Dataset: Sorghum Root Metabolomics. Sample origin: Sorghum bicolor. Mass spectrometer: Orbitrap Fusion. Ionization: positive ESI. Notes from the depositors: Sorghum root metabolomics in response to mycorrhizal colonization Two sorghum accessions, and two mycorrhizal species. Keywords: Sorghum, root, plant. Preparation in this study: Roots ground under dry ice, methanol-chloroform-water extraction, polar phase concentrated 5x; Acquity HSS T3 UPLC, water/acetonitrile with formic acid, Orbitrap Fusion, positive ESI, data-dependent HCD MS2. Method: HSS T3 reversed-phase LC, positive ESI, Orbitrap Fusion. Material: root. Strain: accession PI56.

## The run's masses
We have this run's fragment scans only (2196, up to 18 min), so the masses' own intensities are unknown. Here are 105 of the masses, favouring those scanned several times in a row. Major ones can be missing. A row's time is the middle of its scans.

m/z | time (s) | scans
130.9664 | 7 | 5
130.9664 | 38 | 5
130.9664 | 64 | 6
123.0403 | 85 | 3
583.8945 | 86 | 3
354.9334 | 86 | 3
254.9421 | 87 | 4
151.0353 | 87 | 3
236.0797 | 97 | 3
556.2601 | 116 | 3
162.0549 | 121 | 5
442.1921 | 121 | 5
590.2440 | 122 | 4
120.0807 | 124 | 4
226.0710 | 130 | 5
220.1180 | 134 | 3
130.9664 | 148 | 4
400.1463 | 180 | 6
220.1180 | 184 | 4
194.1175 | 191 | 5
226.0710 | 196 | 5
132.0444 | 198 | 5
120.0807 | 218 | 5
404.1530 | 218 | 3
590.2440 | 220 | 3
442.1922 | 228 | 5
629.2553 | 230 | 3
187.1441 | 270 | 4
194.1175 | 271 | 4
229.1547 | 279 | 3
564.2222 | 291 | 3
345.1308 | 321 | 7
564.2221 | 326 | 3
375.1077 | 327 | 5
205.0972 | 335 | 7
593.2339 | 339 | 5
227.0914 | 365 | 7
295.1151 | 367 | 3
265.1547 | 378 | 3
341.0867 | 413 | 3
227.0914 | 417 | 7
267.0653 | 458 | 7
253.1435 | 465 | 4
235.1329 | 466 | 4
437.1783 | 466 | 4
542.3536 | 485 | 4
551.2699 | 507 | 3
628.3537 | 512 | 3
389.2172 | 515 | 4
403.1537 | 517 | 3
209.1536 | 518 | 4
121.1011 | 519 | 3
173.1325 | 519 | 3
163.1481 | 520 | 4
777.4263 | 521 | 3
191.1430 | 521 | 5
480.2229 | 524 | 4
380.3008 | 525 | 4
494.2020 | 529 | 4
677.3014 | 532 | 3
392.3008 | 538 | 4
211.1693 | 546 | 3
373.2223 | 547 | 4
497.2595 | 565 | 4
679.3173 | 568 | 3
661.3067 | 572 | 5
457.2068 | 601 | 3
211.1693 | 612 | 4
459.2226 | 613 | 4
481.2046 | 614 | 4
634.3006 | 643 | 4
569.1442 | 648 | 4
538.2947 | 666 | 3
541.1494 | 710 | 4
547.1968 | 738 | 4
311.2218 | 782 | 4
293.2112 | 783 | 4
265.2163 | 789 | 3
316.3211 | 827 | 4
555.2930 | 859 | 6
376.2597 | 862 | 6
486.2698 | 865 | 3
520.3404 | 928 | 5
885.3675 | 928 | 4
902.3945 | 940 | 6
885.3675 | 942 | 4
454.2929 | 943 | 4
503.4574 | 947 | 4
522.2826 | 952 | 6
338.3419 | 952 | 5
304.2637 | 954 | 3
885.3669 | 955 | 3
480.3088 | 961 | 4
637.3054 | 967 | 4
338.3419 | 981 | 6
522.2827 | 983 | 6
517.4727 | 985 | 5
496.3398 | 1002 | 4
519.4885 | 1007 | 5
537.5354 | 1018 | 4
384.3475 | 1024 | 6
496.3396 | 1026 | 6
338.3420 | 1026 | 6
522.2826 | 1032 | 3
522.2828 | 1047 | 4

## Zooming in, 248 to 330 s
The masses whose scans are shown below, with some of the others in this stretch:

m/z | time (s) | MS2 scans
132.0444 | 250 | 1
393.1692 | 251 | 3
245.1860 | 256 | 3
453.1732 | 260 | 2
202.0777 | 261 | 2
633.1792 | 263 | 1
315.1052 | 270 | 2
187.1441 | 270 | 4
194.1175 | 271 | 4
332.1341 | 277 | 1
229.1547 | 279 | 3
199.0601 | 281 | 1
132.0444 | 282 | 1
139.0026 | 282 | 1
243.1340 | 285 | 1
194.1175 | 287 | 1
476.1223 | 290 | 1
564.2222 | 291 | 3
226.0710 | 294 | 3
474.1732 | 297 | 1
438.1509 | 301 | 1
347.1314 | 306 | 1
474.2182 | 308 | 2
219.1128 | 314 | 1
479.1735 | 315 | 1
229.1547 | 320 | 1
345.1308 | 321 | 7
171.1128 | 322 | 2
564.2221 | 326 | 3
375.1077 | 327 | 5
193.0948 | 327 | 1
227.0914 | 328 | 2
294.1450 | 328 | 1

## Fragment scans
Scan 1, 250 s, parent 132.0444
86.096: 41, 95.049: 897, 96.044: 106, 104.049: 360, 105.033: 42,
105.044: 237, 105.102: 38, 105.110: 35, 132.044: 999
Ion C8H6NO+, likely [M+H]+ of C8H5NO; structure open.

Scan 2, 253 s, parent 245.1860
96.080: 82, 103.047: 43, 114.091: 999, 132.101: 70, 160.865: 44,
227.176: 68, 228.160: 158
[M+H]+ of C12H24N2O3, probably N-(6-aminohexanoyl)-6-aminohexanoic acid, NCCCCCC(=O)NCCCCCC(=O)O. Likely class: Fatty Acyls.
Candidates for C12H24N2O3 [M+H]+, with the chance of each: N-(6-aminohexanoyl)-6-aminohexanoic acid, NCCCCCC(=O)NCCCCCC(=O)O (73%); something else (27%)
Assigned peaks: 132.101 = C6H14NO2+; 114.091 = C6H12NO+; 96.080 = C6H10N+

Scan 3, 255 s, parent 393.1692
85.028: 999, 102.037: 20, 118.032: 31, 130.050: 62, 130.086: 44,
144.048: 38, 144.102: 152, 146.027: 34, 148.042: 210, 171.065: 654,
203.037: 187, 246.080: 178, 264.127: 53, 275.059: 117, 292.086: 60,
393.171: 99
Ion C16H29N2O7S+, likely [M+H]+ of C16H28N2O7S; structure open. Likely class: Carboxylic acids and derivatives.
Candidates for C16H28N2O7S [M+H]+, with the chance of each: CC(=O)NC(CSC(C)CC(=O)OC(CC(=O)[O-])C[N+](C)(C)C)C(=O)O (in silico) (15%); CC(=O)NC(CSCC(C)C(=O)OC(CC(=O)[O-])C[N+](C)(C)C)C(=O)O (in silico) (4%); something else (81%)
Assigned peaks: 393.171 = precursor; 203.037 = C8H11O4S+; 171.065 = C8H11O4+; 148.042 = C5H10NO2S+; 144.102 = C7H14NO2+; 130.086 = C6H12NO2+; 130.050 = C5H8NO3+; 85.028 = C4H5O2+

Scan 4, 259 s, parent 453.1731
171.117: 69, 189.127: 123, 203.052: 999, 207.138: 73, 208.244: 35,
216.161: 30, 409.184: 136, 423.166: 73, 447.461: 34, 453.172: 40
Ion C20H30NaO10+, likely [M+Na]+ of C20H30O10; structure open.
Assigned peaks: 453.172 = precursor; 207.138 = C13H19O2+; 203.052 = C6H12NaO6+; 189.127 = C13H17O+; 171.117 = C13H15+

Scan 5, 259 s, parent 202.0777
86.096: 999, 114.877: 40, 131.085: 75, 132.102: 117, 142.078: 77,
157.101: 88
No confident formula. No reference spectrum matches.

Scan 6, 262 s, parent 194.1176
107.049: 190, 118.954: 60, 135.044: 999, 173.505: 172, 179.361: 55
Composition C11H16NO2+; not identified further.
Assigned peaks: 135.044 = C8H7O2+ loss of C3H9N; 107.049 = C7H7O+ loss of C4H9NO

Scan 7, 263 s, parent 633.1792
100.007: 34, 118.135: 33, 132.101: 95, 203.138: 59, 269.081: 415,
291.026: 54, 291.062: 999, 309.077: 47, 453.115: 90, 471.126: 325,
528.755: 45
Ion C28H34NaO15+, likely [M+Na]+ of C28H34O15; structure open.
Assigned peaks: 471.126 = C24H23O10+; 453.115 = C22H22NaO9+; 291.062 = C16H12NaO4+; 291.026 = C15H8NaO5+; 269.081 = C16H13O4+

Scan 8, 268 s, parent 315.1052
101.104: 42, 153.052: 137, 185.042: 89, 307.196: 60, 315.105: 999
Ion C12H20NaO8+, likely [M+Na]+ of C12H20O8; structure open.
Candidates for C12H20O8 [M+Na]+, with the chance of each: CC(C)(C)C(=O)C(=O)OC1OC(CO)C(O)C(O)C1O (in silico) (9%); CC1(C)COC(=O)C1OC1OC(CO)C(O)C(O)C1O (7%); CC(C)CC(=O)C(=O)OC1OC(CO)C(O)C(O)C1O (in silico) (3%); something else (81%)
Assigned peaks: 315.105 = precursor; 185.042 = C6H10NaO5+; 153.052 = C6H10NaO3+

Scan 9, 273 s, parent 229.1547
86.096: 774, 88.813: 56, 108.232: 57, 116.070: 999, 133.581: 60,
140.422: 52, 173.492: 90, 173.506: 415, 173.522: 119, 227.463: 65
Ion C11H21N2O3+, likely [M+H]+ of C11H20N2O3; structure open. Likely class: Carboxylic acids and derivatives.
Candidates for C11H20N2O3 [M+H]+, with the chance of each: H-Ile-Pro-OH, CCC(C)C(N)C(=O)N1CCCC1C(=O)O (19%); Leucylproline, CC(C)CC(N)C(=O)N1CCCC1C(=O)O (17%); something else (64%)
Assigned peaks: 116.070 = C5H10NO2+; 86.096 = C5H12N+

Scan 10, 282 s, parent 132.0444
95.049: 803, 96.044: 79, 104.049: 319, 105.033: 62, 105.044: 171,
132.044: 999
Ion C8H6NO+, likely [M+H]+ of C8H5NO; structure open.

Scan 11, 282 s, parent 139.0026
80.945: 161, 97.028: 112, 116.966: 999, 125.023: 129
Reads as inorganic or metal-containing ion.

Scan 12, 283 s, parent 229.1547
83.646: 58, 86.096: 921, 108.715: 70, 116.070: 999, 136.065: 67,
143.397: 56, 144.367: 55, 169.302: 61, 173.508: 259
Ion C11H21N2O3+, likely [M+H]+ of C11H20N2O3; structure open. Likely class: Carboxylic acids and derivatives.
Candidates for C11H20N2O3 [M+H]+, with the chance of each: H-Ile-Pro-OH, CCC(C)C(N)C(=O)N1CCCC1C(=O)O (37%); Leucylproline, CC(C)CC(N)C(=O)N1CCCC1C(=O)O (13%); something else (50%)
Assigned peaks: 116.070 = C5H10NO2+; 86.096 = C5H12N+

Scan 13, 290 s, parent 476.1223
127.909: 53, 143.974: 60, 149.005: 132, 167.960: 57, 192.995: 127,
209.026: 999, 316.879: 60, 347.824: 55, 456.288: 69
Tentative formulas, best first: C19H26NO11S+, score 0.86. If C19H26NO11S+: peaks explained: 209.026 C10H9O3S+, 192.995 C9H5O3S+, 167.960 C2H2NO6S+, 149.005 C8H5OS+. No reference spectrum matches.

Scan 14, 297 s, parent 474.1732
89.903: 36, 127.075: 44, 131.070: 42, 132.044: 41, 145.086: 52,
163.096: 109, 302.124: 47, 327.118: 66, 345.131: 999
Tentatively Folinic acid, Nc1nc(=O)c2c([nH]1)NCC(CNc1ccc(C(=O)NC(CCC(=O)O)C(=O)O)cc1)N2C=O or a related isomer (C20H23N7O7, [M+H]+). A better scan would help confirm this.
Candidates for C20H23N7O7 [M+H]+, with the chance of each: Folinic acid, Nc1nc(=O)c2c([nH]1)NCC(CNc1ccc(C(=O)NC(CCC(=O)O)C(=O)O)cc1)N2C=O (42%); CN1C(=O)c2nc(N)nc(=O)n2CC1CNc1ccc(C(=O)NC(CCC(=O)O)C(=O)O)cc1 (11%); 10-Formyltetrahydrofolate, Nc1nc2c(c(=O)[nH]1)NC(CN(C=O)c1ccc(C(=O)NC(CCC(=O)O)C(=O)O)cc1)CN2 (4%); Nc1nc(O)c2c(n1)NC(CNc1ccc(C(=O)NC(CCC(=O)O)C(=O)O)cc1)CN2C=O (3%); something else (40%)
Assigned peaks: 345.131 = C17H19N3O5+•; 327.118 = C14H19N2O7+; 302.124 = C14H16N5O3+; 163.096 = C7H15O4+; 145.086 = C7H13O3+; 132.044 = C8H6NO+; 131.070 = C6H11O3+; 127.075 = C7H11O2+

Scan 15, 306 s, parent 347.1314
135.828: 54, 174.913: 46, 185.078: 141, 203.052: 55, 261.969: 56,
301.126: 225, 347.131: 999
Ion C13H24NaO9+, likely [M+Na]+ of C13H24O9; structure open.

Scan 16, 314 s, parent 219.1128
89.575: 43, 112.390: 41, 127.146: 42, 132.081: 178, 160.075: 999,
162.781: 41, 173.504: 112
Ion C12H15N2O2+, likely [M+H]+ of C12H14N2O2; structure open.
Candidates for C12H14N2O2 [M+H]+, with the chance of each: N-Acetylserotonin, CC(=O)NCCc1c[nH]c2ccc(O)cc12 (34%); something else (66%)
Assigned peaks: 160.075 = C10H10NO+ loss of C2H5NO; 132.081 = C9H10N+ loss of C3H5NO2

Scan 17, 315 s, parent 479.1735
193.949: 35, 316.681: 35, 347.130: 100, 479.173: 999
Best ion formula, uncertain: C18H32NaO13+.
Assigned peaks: 479.173 = precursor; 347.130 = C13H24NaO9+

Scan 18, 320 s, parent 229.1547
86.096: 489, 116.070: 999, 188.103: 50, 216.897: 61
Tentatively H-Ile-Pro-OH, CCC(C)C(N)C(=O)N1CCCC1C(=O)O or a related isomer (C11H20N2O3, [M+H]+). Likely class: Carboxylic acids and derivatives.
Candidates for C11H20N2O3 [M+H]+, with the chance of each: H-Ile-Pro-OH, CCC(C)C(N)C(=O)N1CCCC1C(=O)O (28%); Leucylproline, CC(C)CC(N)C(=O)N1CCCC1C(=O)O (11%); something else (61%)
Assigned peaks: 116.070 = C5H10NO2+; 86.096 = C5H12N+

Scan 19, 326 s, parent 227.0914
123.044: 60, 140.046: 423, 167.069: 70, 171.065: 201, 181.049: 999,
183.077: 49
Tentatively COc1cc(C(=O)CCO)cc(OC)c1O or a related isomer (C11H14O5, [M+H]+). Likely class: Organooxygen compounds.
Candidates for C11H14O5 [M+H]+, with the chance of each: COc1cc(C(=O)CCO)cc(OC)c1O (30%); 3-hydroxy-1-(3-hydroxy-4,5-dimethoxyphenyl)propan-1-one, COc1cc(C(=O)CCO)cc(O)c1OC (4%); something else (66%)
Assigned peaks: 181.049 = C9H9O4+ loss of C2H6O; 171.065 = C8H11O4+ loss of C3H4O; 167.069 = C9H11O3+ loss of C2H4O2; 140.046 = C7H8O3+•; 123.044 = C7H7O2+

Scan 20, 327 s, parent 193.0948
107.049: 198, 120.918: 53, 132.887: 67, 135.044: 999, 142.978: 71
Composition C8H14N2NaO2+; not identified further. Another ion of the same compound would help confirm this. Much of the strong signal is not assigned to this ion.

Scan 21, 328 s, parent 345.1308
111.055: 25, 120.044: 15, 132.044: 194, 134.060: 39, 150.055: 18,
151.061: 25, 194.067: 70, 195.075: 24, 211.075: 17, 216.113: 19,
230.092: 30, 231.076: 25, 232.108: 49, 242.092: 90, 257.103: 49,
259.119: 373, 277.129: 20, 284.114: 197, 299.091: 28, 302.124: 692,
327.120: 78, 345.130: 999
Probably not a sample metabolite as such: calcium adduct ion, CaC11H26N2O6Na+.

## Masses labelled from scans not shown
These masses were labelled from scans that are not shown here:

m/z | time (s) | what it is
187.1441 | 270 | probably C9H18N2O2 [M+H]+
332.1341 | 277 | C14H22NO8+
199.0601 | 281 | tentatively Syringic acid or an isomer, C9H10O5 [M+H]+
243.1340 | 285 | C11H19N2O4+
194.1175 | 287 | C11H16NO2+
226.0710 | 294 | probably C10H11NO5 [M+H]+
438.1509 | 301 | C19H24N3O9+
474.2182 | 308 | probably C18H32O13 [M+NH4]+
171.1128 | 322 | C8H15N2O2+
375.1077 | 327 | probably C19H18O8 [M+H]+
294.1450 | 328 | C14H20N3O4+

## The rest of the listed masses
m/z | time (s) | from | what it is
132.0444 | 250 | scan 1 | probably C8H5NO [M+H]+
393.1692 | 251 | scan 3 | probably C16H28N2O7S [M+H]+
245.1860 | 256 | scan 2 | likely N-(6-aminohexanoyl)-6-aminohexanoic acid, C12H24N2O3 [M+H]+, usually a lab contaminant
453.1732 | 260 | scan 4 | probably C20H30O10 [M+Na]+
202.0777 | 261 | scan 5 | no label
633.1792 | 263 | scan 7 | probably C28H34O15 [M+Na]+
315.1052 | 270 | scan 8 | probably C12H20O8 [M+Na]+
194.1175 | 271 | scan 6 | C11H16NO2+
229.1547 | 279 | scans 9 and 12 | probably C11H20N2O3 [M+H]+
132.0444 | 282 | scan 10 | probably C8H5NO [M+H]+
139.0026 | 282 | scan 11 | probably an inorganic or metal-containing ion
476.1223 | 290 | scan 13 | no label
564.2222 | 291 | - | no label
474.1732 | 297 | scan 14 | tentatively Folinic acid or an isomer, C20H23N7O7 [M+H]+
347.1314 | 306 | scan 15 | probably C13H24O9 [M+Na]+
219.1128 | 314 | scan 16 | probably C12H14N2O2 [M+H]+
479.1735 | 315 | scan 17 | tentatively C18H32NaO13+
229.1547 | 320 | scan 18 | tentatively H-Ile-Pro-OH or an isomer, C11H20N2O3 [M+H]+
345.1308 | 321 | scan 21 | probably a calcium adduct ion
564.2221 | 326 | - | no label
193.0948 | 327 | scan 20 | probably C8H14N2NaO2+ (the spectrum may be mixed)
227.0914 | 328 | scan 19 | tentatively COc1cc(C(=O)CCO)cc(OC)c1O or an isomer, C11H14O5 [M+H]+